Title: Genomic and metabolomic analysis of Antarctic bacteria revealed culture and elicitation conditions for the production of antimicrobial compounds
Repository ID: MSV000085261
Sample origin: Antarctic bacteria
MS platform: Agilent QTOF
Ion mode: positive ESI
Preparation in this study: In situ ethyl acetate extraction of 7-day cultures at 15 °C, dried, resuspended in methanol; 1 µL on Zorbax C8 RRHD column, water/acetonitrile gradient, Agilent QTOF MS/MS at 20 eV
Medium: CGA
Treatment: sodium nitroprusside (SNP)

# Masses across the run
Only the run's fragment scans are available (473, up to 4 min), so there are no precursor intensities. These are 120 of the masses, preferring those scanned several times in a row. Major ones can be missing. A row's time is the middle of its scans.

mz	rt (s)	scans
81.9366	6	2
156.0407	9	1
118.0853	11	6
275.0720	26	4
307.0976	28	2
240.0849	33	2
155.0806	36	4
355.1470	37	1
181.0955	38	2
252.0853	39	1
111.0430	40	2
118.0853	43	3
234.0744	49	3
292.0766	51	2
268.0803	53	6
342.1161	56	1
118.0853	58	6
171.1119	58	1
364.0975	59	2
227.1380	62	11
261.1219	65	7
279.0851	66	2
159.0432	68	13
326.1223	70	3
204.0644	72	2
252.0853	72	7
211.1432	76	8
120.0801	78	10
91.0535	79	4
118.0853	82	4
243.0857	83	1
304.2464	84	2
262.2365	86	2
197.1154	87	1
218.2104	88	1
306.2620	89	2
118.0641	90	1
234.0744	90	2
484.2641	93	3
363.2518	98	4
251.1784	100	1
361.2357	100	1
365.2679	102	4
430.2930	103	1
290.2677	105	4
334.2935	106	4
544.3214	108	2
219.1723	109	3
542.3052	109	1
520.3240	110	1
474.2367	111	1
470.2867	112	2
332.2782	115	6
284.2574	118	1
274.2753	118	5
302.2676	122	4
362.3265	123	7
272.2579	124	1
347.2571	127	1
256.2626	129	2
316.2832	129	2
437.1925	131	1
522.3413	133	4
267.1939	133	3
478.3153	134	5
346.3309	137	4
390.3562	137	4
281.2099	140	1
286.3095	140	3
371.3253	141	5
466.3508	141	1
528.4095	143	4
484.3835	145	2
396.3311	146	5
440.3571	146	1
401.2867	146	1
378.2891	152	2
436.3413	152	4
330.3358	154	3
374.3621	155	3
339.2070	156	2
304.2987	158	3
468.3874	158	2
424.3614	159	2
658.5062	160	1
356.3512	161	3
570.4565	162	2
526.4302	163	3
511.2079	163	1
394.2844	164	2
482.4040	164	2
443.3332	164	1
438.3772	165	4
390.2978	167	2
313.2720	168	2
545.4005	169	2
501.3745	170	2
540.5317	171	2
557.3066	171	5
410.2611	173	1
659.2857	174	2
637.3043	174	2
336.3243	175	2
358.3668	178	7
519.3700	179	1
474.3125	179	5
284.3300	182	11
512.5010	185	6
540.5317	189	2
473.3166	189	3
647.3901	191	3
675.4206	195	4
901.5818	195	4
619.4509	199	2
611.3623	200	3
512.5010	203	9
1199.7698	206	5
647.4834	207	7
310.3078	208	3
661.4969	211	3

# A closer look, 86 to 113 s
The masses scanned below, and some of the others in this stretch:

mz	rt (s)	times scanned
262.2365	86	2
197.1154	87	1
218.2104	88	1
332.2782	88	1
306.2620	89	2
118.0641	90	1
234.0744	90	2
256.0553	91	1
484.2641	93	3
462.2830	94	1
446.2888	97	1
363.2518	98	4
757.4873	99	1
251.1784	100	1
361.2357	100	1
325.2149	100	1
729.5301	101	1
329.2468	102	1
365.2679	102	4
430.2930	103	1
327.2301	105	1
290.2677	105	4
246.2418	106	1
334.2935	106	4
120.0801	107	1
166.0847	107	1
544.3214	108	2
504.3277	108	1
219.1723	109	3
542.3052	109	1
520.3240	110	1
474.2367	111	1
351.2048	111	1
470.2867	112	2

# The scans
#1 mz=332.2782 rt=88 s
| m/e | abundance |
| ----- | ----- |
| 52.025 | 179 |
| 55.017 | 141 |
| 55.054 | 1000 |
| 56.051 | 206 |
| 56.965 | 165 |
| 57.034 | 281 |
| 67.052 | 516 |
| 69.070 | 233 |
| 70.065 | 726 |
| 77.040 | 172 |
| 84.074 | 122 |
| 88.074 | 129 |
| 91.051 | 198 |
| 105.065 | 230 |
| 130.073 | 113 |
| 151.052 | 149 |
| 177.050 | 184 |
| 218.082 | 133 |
Tentative composition C18H38NO4+. The call may need more than this one scan. Estimated probability 0.54.
Assigned peaks:
- 55.017: C3H3O+
- 55.054: C4H7+
- 57.034: C3H5O+
- 69.070: C5H9+
- 77.040: C6H5+

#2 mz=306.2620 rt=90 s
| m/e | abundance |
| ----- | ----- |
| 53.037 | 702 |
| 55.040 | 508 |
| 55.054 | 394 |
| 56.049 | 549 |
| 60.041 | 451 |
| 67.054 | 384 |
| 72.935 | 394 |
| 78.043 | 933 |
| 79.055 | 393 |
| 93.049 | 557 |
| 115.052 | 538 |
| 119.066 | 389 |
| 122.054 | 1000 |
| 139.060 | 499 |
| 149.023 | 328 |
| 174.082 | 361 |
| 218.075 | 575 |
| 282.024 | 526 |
Tentative composition C16H36NO4+. This scan alone may not settle the call. Some main peaks are unassigned, so the spectrum may be mixed.

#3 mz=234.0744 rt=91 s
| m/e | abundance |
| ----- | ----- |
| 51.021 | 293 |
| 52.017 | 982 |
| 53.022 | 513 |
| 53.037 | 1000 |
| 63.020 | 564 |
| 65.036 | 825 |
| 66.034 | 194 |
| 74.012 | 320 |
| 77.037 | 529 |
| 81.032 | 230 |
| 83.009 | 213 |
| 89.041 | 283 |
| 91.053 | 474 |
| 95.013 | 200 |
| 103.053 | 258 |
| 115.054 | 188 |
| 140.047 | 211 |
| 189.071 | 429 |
Low-mass fragments fit 115.054 C9H7+, 95.013 C5H3O2+, 66.034 C4H4N+, 52.017 C3H2N+.

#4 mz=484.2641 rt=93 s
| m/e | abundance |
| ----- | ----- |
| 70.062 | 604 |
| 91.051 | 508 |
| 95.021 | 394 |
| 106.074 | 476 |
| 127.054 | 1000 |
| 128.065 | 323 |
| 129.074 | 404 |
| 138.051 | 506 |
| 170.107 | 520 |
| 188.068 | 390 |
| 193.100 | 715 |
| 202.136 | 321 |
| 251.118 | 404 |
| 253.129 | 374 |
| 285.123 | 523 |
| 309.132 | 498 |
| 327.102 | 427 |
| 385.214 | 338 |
Tentative composition C26H39NNaO6+. Another ion of the same compound would help confirm this. Estimated probability 0.78.
Assigned peaks:
- 127.054: C10H7+
- 138.051: C5H9NNaO2+
- 193.100: C15H13+

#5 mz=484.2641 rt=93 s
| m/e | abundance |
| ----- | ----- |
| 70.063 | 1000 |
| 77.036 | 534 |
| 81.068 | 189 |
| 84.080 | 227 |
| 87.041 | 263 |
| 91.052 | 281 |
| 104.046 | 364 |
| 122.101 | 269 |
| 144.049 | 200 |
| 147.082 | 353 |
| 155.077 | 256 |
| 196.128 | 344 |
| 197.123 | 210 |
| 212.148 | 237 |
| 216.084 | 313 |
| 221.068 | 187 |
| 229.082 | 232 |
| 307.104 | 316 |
Tentative composition C26H39NNaO6+. Another ion of the same compound would help confirm this.

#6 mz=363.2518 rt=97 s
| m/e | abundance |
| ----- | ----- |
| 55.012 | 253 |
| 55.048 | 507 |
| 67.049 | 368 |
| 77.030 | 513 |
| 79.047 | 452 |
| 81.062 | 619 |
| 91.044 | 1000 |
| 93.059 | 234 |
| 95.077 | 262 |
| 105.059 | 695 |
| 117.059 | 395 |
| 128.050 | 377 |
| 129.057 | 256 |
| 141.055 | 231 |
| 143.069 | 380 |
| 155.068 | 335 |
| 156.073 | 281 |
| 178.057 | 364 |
The ion is C22H35O4+. This scan alone may not settle the call. Some main peaks are unassigned, so the spectrum may be mixed.

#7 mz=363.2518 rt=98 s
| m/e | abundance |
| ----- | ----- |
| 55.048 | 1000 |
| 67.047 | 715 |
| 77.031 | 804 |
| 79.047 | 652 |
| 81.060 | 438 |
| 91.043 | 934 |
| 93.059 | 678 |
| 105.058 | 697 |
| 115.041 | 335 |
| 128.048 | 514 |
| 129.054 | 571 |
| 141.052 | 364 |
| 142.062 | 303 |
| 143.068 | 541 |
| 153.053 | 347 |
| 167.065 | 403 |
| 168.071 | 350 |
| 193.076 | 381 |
The ion is C22H35O4+. This scan alone may not settle the call. Some main peaks are unassigned, so the spectrum may be mixed.

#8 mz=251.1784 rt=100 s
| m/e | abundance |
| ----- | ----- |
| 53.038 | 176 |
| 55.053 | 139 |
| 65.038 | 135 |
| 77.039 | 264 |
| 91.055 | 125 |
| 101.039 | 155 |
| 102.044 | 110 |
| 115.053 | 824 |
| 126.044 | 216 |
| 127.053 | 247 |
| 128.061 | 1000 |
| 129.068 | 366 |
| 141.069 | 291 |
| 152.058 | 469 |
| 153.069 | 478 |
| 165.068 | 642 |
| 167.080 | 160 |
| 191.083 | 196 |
Tentative composition C19H23+. Estimated probability 0.84.
Assigned peaks:
- 53.038: C4H5+ loss of C15H18
- 55.053: C4H7+ loss of C15H16
- 65.038: C5H5+ loss of C14H18
- 77.039: C6H5+ loss of C13H18
- 91.055: C7H7+ loss of C12H16
- 101.039: C8H5+ loss of C11H18
- 115.053: C9H7+ loss of C10H16
- 127.053: C10H7+ loss of C9H16
- 141.069: C11H9+ loss of C8H14
- 153.069: C12H9+ loss of C7H14
- 165.068: C13H9+ loss of C6H14

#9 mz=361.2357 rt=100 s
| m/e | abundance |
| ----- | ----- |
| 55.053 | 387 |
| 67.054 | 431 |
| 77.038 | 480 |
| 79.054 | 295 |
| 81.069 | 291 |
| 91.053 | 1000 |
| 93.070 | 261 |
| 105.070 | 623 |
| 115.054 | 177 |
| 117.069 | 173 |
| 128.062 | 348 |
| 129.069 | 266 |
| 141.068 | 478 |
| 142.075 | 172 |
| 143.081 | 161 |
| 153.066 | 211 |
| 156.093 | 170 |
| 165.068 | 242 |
Ion C22H33O4+, likely [M+H]+ of C22H32O4; structure open. Estimated probability 0.93.
Assigned peaks:
- 55.053: C4H7+
- 67.054: C5H7+
- 77.038: C6H5+
- 79.054: C6H7+
- 81.069: C6H9+
- 91.053: C7H7+
- 93.070: C7H9+
- 105.070: C8H9+
- 115.054: C9H7+
- 117.069: C9H9+
- 129.069: C10H9+
- 141.068: C11H9+
- 165.068: C13H9+

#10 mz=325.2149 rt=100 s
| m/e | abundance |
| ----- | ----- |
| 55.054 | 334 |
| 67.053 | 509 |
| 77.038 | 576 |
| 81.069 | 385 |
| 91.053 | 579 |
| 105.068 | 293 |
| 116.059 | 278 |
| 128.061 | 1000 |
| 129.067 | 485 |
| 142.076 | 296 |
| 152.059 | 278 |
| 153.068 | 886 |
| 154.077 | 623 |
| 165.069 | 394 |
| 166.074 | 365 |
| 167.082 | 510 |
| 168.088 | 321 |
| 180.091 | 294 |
The ion is C22H29O2+. Estimated probability 0.94.
Assigned peaks:
- 55.054: C4H7+
- 67.053: C5H7+
- 77.038: C6H5+
- 81.069: C6H9+
- 91.053: C7H7+
- 105.068: C8H9+
- 153.068: C12H9+ loss of C10H20O2
- 165.069: C13H9+ loss of C9H20O2

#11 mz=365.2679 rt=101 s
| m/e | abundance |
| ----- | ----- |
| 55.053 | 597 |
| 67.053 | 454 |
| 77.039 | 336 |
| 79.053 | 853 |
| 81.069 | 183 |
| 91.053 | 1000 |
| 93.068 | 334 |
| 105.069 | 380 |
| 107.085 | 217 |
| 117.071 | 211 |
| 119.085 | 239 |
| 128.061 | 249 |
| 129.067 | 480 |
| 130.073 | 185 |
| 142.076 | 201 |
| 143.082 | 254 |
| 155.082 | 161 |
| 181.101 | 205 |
Ion C22H37O4+, likely [M+H]+ of C22H36O4; structure open. Estimated probability 0.94.
Assigned peaks:
- 55.053: C4H7+
- 67.053: C5H7+
- 77.039: C6H5+
- 79.053: C6H7+
- 81.069: C6H9+
- 91.053: C7H7+
- 93.068: C7H9+
- 105.069: C8H9+
- 107.085: C8H11+
- 117.071: C9H9+
- 119.085: C9H11+
- 181.101: C14H13+

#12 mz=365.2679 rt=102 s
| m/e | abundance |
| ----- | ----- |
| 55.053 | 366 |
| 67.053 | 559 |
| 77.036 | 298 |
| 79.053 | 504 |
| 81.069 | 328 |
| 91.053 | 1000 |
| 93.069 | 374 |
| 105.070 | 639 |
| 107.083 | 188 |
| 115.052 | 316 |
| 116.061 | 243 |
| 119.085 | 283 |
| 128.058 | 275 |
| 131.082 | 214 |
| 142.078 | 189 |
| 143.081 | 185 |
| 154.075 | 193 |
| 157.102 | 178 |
Ion C22H37O4+, likely [M+H]+ of C22H36O4; structure open. Estimated probability 0.93.
Assigned peaks:
- 55.053: C4H7+
- 67.053: C5H7+
- 79.053: C6H7+
- 81.069: C6H9+
- 91.053: C7H7+
- 93.069: C7H9+
- 105.070: C8H9+
- 115.052: C9H7+
- 119.085: C9H11+
- 157.102: C12H13+

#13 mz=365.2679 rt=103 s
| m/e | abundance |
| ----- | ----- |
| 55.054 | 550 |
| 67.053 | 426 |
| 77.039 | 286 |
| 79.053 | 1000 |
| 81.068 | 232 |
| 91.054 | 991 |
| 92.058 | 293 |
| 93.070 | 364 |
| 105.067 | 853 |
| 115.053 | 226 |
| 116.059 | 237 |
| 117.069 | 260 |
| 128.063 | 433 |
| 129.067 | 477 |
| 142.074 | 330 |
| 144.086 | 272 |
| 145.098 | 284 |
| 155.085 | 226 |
Ion C22H37O4+, likely [M+H]+ of C22H36O4; structure open. Estimated probability 0.93.
Assigned peaks:
- 55.054: C4H7+
- 67.053: C5H7+
- 77.039: C6H5+
- 79.053: C6H7+
- 81.068: C6H9+
- 91.054: C7H7+
- 93.070: C7H9+
- 115.053: C9H7+
- 117.069: C9H9+
- 155.085: C12H11+

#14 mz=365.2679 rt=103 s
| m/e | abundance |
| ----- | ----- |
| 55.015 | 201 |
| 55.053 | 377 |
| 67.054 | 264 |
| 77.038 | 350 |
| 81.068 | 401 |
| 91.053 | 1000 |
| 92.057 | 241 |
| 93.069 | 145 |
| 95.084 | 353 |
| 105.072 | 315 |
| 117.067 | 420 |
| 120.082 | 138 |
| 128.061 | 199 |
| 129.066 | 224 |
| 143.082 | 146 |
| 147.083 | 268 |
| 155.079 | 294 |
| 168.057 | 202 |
Low-mass fragments fit 67.054 C5H7+, 55.053 C4H7+.

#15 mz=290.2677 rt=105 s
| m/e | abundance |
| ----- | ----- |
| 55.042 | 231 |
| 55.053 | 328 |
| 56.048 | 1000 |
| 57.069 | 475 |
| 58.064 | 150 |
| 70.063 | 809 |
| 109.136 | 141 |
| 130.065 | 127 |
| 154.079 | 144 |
The ion is C16H36NO3+.

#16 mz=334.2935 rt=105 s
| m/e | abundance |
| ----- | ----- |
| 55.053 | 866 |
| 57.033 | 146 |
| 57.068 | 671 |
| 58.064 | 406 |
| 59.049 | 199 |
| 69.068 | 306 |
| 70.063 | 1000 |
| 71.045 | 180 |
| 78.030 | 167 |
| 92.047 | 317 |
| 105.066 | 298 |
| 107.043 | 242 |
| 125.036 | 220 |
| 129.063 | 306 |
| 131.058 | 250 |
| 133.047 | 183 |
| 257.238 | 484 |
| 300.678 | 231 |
Candidate ion formulas, none certain: C18H40NO4+, score 0.37. Low-mass fragments fit 70.063 C4H8N+, 69.068 C5H9+, 59.049 C3H7O+, 58.064 C3H8N+, 57.068 C4H9+, 57.033 C3H5O+, 55.053 C4H7+.

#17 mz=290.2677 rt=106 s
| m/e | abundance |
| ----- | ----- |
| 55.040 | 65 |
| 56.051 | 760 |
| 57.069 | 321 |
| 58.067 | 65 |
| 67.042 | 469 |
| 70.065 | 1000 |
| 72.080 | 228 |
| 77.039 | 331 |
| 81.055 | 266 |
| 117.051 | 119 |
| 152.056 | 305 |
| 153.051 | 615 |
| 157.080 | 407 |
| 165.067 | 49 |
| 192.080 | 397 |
Ion C16H36NO3+, likely [M+H]+ of C16H35NO3; structure open. This scan alone may not settle the call. Estimated probability 0.82.
Assigned peaks:
- 56.051: C3H6N+
- 57.069: C4H9+
- 70.065: C4H8N+
- 72.080: C4H10N+
- 77.039: C6H5+
Ranked candidates for C16H35NO3 [M+H]+:
- 2-[decyl-[2-(2-hydroxyethoxy)ethyl]amino]ethanol, CCCCCCCCCCN(CCO)CCOCCO (0.39)
- 2-[2-decoxyethyl(2-hydroxyethyl)amino]ethanol, CCCCCCCCCCOCCN(CCO)CCO (0.27)
- other (0.34)

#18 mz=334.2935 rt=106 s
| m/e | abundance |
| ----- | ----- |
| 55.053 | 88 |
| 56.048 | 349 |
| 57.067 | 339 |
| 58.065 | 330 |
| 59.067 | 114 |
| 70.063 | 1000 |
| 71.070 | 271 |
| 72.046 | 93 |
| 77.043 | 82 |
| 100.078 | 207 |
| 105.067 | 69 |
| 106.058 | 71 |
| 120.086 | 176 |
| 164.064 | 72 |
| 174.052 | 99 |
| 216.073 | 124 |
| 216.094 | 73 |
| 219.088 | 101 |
Tentative composition C18H40NO4+. Estimated probability 0.59.
Assigned peaks:
- 55.053: C4H7+
- 56.048: C3H6N+
- 58.065: C3H8N+
- 70.063: C4H8N+

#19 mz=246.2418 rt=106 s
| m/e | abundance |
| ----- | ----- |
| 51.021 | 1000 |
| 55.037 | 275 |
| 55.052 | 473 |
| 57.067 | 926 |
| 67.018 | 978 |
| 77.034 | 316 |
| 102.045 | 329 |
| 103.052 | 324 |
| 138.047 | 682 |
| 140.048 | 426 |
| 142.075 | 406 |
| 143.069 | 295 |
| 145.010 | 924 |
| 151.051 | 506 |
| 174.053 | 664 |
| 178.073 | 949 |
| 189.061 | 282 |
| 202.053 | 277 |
Tentative composition C14H32NO2+. This scan alone may not settle the call. Some main peaks are unassigned, so the spectrum may be mixed.

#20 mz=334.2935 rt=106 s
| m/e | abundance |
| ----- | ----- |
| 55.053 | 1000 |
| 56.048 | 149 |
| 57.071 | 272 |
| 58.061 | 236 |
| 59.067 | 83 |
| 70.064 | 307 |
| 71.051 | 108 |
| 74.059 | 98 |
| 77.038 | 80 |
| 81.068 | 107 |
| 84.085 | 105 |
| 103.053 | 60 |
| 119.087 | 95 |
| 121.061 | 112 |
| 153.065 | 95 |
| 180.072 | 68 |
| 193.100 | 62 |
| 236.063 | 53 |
Candidate ion formulas, none certain: C18H40NO4+, score 0.46. Low-mass fragments fit 74.059 C3H8NO+, 70.064 C4H8N+, 57.071 C4H9+, 56.048 C3H6N+, 55.053 C4H7+.

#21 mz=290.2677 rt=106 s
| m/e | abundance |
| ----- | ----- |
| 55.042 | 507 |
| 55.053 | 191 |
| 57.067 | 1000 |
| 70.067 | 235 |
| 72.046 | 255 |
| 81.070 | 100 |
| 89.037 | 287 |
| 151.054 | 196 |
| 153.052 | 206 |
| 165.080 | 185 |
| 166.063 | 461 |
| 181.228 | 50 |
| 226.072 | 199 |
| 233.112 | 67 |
The ion is C16H36NO3+. This scan alone may not settle the call. Some main peaks are unassigned, so the spectrum may be mixed.

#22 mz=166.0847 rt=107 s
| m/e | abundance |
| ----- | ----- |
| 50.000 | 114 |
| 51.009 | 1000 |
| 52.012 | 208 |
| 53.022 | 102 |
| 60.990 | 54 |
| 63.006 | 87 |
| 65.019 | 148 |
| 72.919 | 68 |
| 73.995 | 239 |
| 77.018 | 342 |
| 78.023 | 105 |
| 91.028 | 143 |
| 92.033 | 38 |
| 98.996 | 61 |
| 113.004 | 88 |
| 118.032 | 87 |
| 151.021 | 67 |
Ion C9H12NO2+, likely [M+H]+ of C9H11NO2; structure open. Some main peaks are unassigned, so the spectrum may be mixed.

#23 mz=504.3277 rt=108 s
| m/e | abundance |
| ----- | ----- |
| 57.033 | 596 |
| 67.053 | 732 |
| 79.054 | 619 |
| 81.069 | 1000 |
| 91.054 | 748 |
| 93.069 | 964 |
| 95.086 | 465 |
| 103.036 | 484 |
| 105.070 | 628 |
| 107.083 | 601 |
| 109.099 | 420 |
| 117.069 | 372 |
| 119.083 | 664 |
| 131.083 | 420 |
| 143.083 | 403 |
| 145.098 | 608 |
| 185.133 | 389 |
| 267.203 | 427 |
Tentative composition C29H46NO6+. Estimated probability 0.79.
Assigned peaks:
- 57.033: C3H5O+
- 67.053: C5H7+
- 79.054: C6H7+
- 81.069: C6H9+
- 91.054: C7H7+
- 93.069: C7H9+
- 95.086: C7H11+
- 105.070: C8H9+
- 109.099: C8H13+
- 117.069: C9H9+
- 185.133: C14H17+

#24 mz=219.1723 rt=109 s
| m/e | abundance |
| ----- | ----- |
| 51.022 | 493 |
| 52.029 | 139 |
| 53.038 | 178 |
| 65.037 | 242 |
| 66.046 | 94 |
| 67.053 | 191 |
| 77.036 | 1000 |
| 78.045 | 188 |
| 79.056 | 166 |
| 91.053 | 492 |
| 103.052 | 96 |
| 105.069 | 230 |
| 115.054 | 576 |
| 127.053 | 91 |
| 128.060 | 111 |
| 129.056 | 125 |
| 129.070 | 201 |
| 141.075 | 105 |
The ion is C15H23O+. Estimated probability 0.99.
Assigned peaks:
- 51.022: C4H3+ loss of C11H20O
- 53.038: C4H5+ loss of C11H18O
- 65.037: C5H5+ loss of C10H18O
- 67.053: C5H7+ loss of C10H16O
- 91.053: C7H7+ loss of C8H16O
- 103.052: C8H7+ loss of C7H16O
- 105.069: C8H9+ loss of C7H14O
- 115.054: C9H7+

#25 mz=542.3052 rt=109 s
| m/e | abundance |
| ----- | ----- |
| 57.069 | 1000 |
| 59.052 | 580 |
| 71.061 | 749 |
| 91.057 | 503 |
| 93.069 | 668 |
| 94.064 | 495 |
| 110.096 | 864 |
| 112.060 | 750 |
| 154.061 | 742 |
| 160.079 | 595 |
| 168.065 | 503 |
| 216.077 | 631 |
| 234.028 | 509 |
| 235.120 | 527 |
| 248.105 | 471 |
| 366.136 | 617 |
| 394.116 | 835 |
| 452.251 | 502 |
Ion C29H45NNaO7+, likely [M+Na]+ of C29H45NO7; structure open. Another ion of the same compound would help confirm this. Estimated probability 0.88.
Assigned peaks:
- 57.069: C4H9+
- 93.069: C7H9+
- 110.096: C7H12N+
- 154.061: C9H9NNa+
- 168.065: C8H10NO3+

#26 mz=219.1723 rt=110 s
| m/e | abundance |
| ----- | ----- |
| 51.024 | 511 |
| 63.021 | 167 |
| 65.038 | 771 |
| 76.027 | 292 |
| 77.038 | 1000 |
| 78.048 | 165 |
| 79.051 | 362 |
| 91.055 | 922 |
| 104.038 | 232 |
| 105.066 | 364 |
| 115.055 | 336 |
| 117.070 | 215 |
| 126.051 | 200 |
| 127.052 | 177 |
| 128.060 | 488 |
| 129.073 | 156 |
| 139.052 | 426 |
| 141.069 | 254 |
Ion C15H23O+, likely [M+H]+ of C15H22O; structure open. This scan alone may not settle the call. Estimated probability 0.87.
Assigned peaks:
- 51.024: C4H3+ loss of C11H20O
- 63.021: C5H3+ loss of C10H20O
- 65.038: C5H5+ loss of C10H18O
- 77.038: C6H5+ loss of C9H18O
- 91.055: C7H7+ loss of C8H16O
- 115.055: C9H7+
- 117.070: C9H9+ loss of C6H14O

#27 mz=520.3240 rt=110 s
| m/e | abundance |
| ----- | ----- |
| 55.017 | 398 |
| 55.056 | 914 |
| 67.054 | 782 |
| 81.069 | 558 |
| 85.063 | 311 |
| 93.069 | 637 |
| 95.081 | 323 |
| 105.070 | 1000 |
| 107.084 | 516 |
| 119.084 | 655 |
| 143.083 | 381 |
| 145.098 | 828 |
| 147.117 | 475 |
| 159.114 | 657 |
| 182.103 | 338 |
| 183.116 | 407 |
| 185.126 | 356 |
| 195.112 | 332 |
Comes out with scan 25, and together they fit one molecule, C29H45NO7, as [M+Na]+ there and [M+H]+ here. That would make the ion C29H46NO7+.
Assigned peaks:
- 55.017: C3H3O+
- 55.056: C4H7+
- 67.054: C5H7+
- 81.069: C6H9+
- 85.063: C5H9O+
- 93.069: C7H9+
- 105.070: C8H9+
- 107.084: C8H11+
- 119.084: C9H11+
- 147.117: C11H15+
- 182.103: C6H16NO5+
- 183.116: C14H15+

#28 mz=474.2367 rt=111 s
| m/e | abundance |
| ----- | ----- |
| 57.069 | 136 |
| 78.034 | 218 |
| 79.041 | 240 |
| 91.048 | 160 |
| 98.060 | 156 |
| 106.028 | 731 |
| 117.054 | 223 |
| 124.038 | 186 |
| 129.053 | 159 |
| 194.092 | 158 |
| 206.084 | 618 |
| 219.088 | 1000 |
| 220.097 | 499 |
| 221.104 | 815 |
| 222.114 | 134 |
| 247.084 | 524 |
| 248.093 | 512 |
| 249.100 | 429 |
Low-mass fragments fit 117.054 C5H9O3+, 78.034 C5H4N+, 57.069 C4H9+.

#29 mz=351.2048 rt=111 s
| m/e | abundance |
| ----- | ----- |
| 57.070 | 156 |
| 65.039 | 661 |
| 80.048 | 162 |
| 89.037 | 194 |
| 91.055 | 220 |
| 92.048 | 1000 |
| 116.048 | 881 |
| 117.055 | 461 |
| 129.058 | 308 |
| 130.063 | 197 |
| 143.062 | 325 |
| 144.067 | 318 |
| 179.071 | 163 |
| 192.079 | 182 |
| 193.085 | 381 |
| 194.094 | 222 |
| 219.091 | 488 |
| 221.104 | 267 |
Ion C22H27N2O2+, likely [M+H]+ of C22H26N2O2; structure open. Estimated probability 0.78.
Assigned peaks:
- 57.070: C4H9+
- 65.039: C5H5+
- 80.048: C5H6N+
- 89.037: C7H5+
- 91.055: C7H7+
- 92.048: C6H6N+
- 116.048: C8H6N+
- 192.079: C14H10N+ loss of C8H17NO2
- 194.094: C14H12N+ loss of C8H15NO2
- 219.091: C15H11N2+ loss of C7H16O2

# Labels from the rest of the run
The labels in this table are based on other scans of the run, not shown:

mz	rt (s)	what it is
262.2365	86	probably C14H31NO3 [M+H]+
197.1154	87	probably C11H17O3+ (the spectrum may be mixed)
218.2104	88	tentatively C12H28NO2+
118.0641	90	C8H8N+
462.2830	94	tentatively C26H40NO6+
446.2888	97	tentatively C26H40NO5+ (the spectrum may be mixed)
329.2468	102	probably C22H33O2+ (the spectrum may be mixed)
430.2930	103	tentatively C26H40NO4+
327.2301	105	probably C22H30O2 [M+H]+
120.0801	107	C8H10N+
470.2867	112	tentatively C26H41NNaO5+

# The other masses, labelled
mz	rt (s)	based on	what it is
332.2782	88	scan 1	tentatively C18H38NO4+
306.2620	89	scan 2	tentatively C16H36NO4+ (the spectrum may be mixed)
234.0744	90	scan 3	unlabelled
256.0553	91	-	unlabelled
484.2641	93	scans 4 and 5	tentatively C26H39NNaO6+
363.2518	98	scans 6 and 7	probably C22H35O4+ (the spectrum may be mixed)
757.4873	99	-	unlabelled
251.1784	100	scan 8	tentatively C19H23+
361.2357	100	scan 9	probably C22H32O4 [M+H]+
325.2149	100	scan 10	C22H29O2+
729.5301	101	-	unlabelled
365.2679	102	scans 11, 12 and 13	probably C22H36O4 [M+H]+
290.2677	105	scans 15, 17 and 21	probably C16H35NO3 [M+H]+
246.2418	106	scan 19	tentatively C14H32NO2+ (the spectrum may be mixed)
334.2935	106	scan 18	tentatively C18H40NO4+
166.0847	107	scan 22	probably C9H11NO2 [M+H]+ (the spectrum may be mixed)
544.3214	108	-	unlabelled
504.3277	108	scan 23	tentatively C29H46NO6+
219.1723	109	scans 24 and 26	probably C15H22O [M+H]+
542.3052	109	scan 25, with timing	probably [M+Na]+ of the molecule that gives 520.3240 (C29H45NO7)
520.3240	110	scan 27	probably C29H45NO7 [M+H]+
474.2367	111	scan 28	unlabelled
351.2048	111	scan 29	probably C22H26N2O2 [M+H]+

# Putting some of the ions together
- At 110 s, 2 masses probably come from one molecule, C29H45NO7: 520.3240 [M+H]+ and 542.3052 [M+Na]+.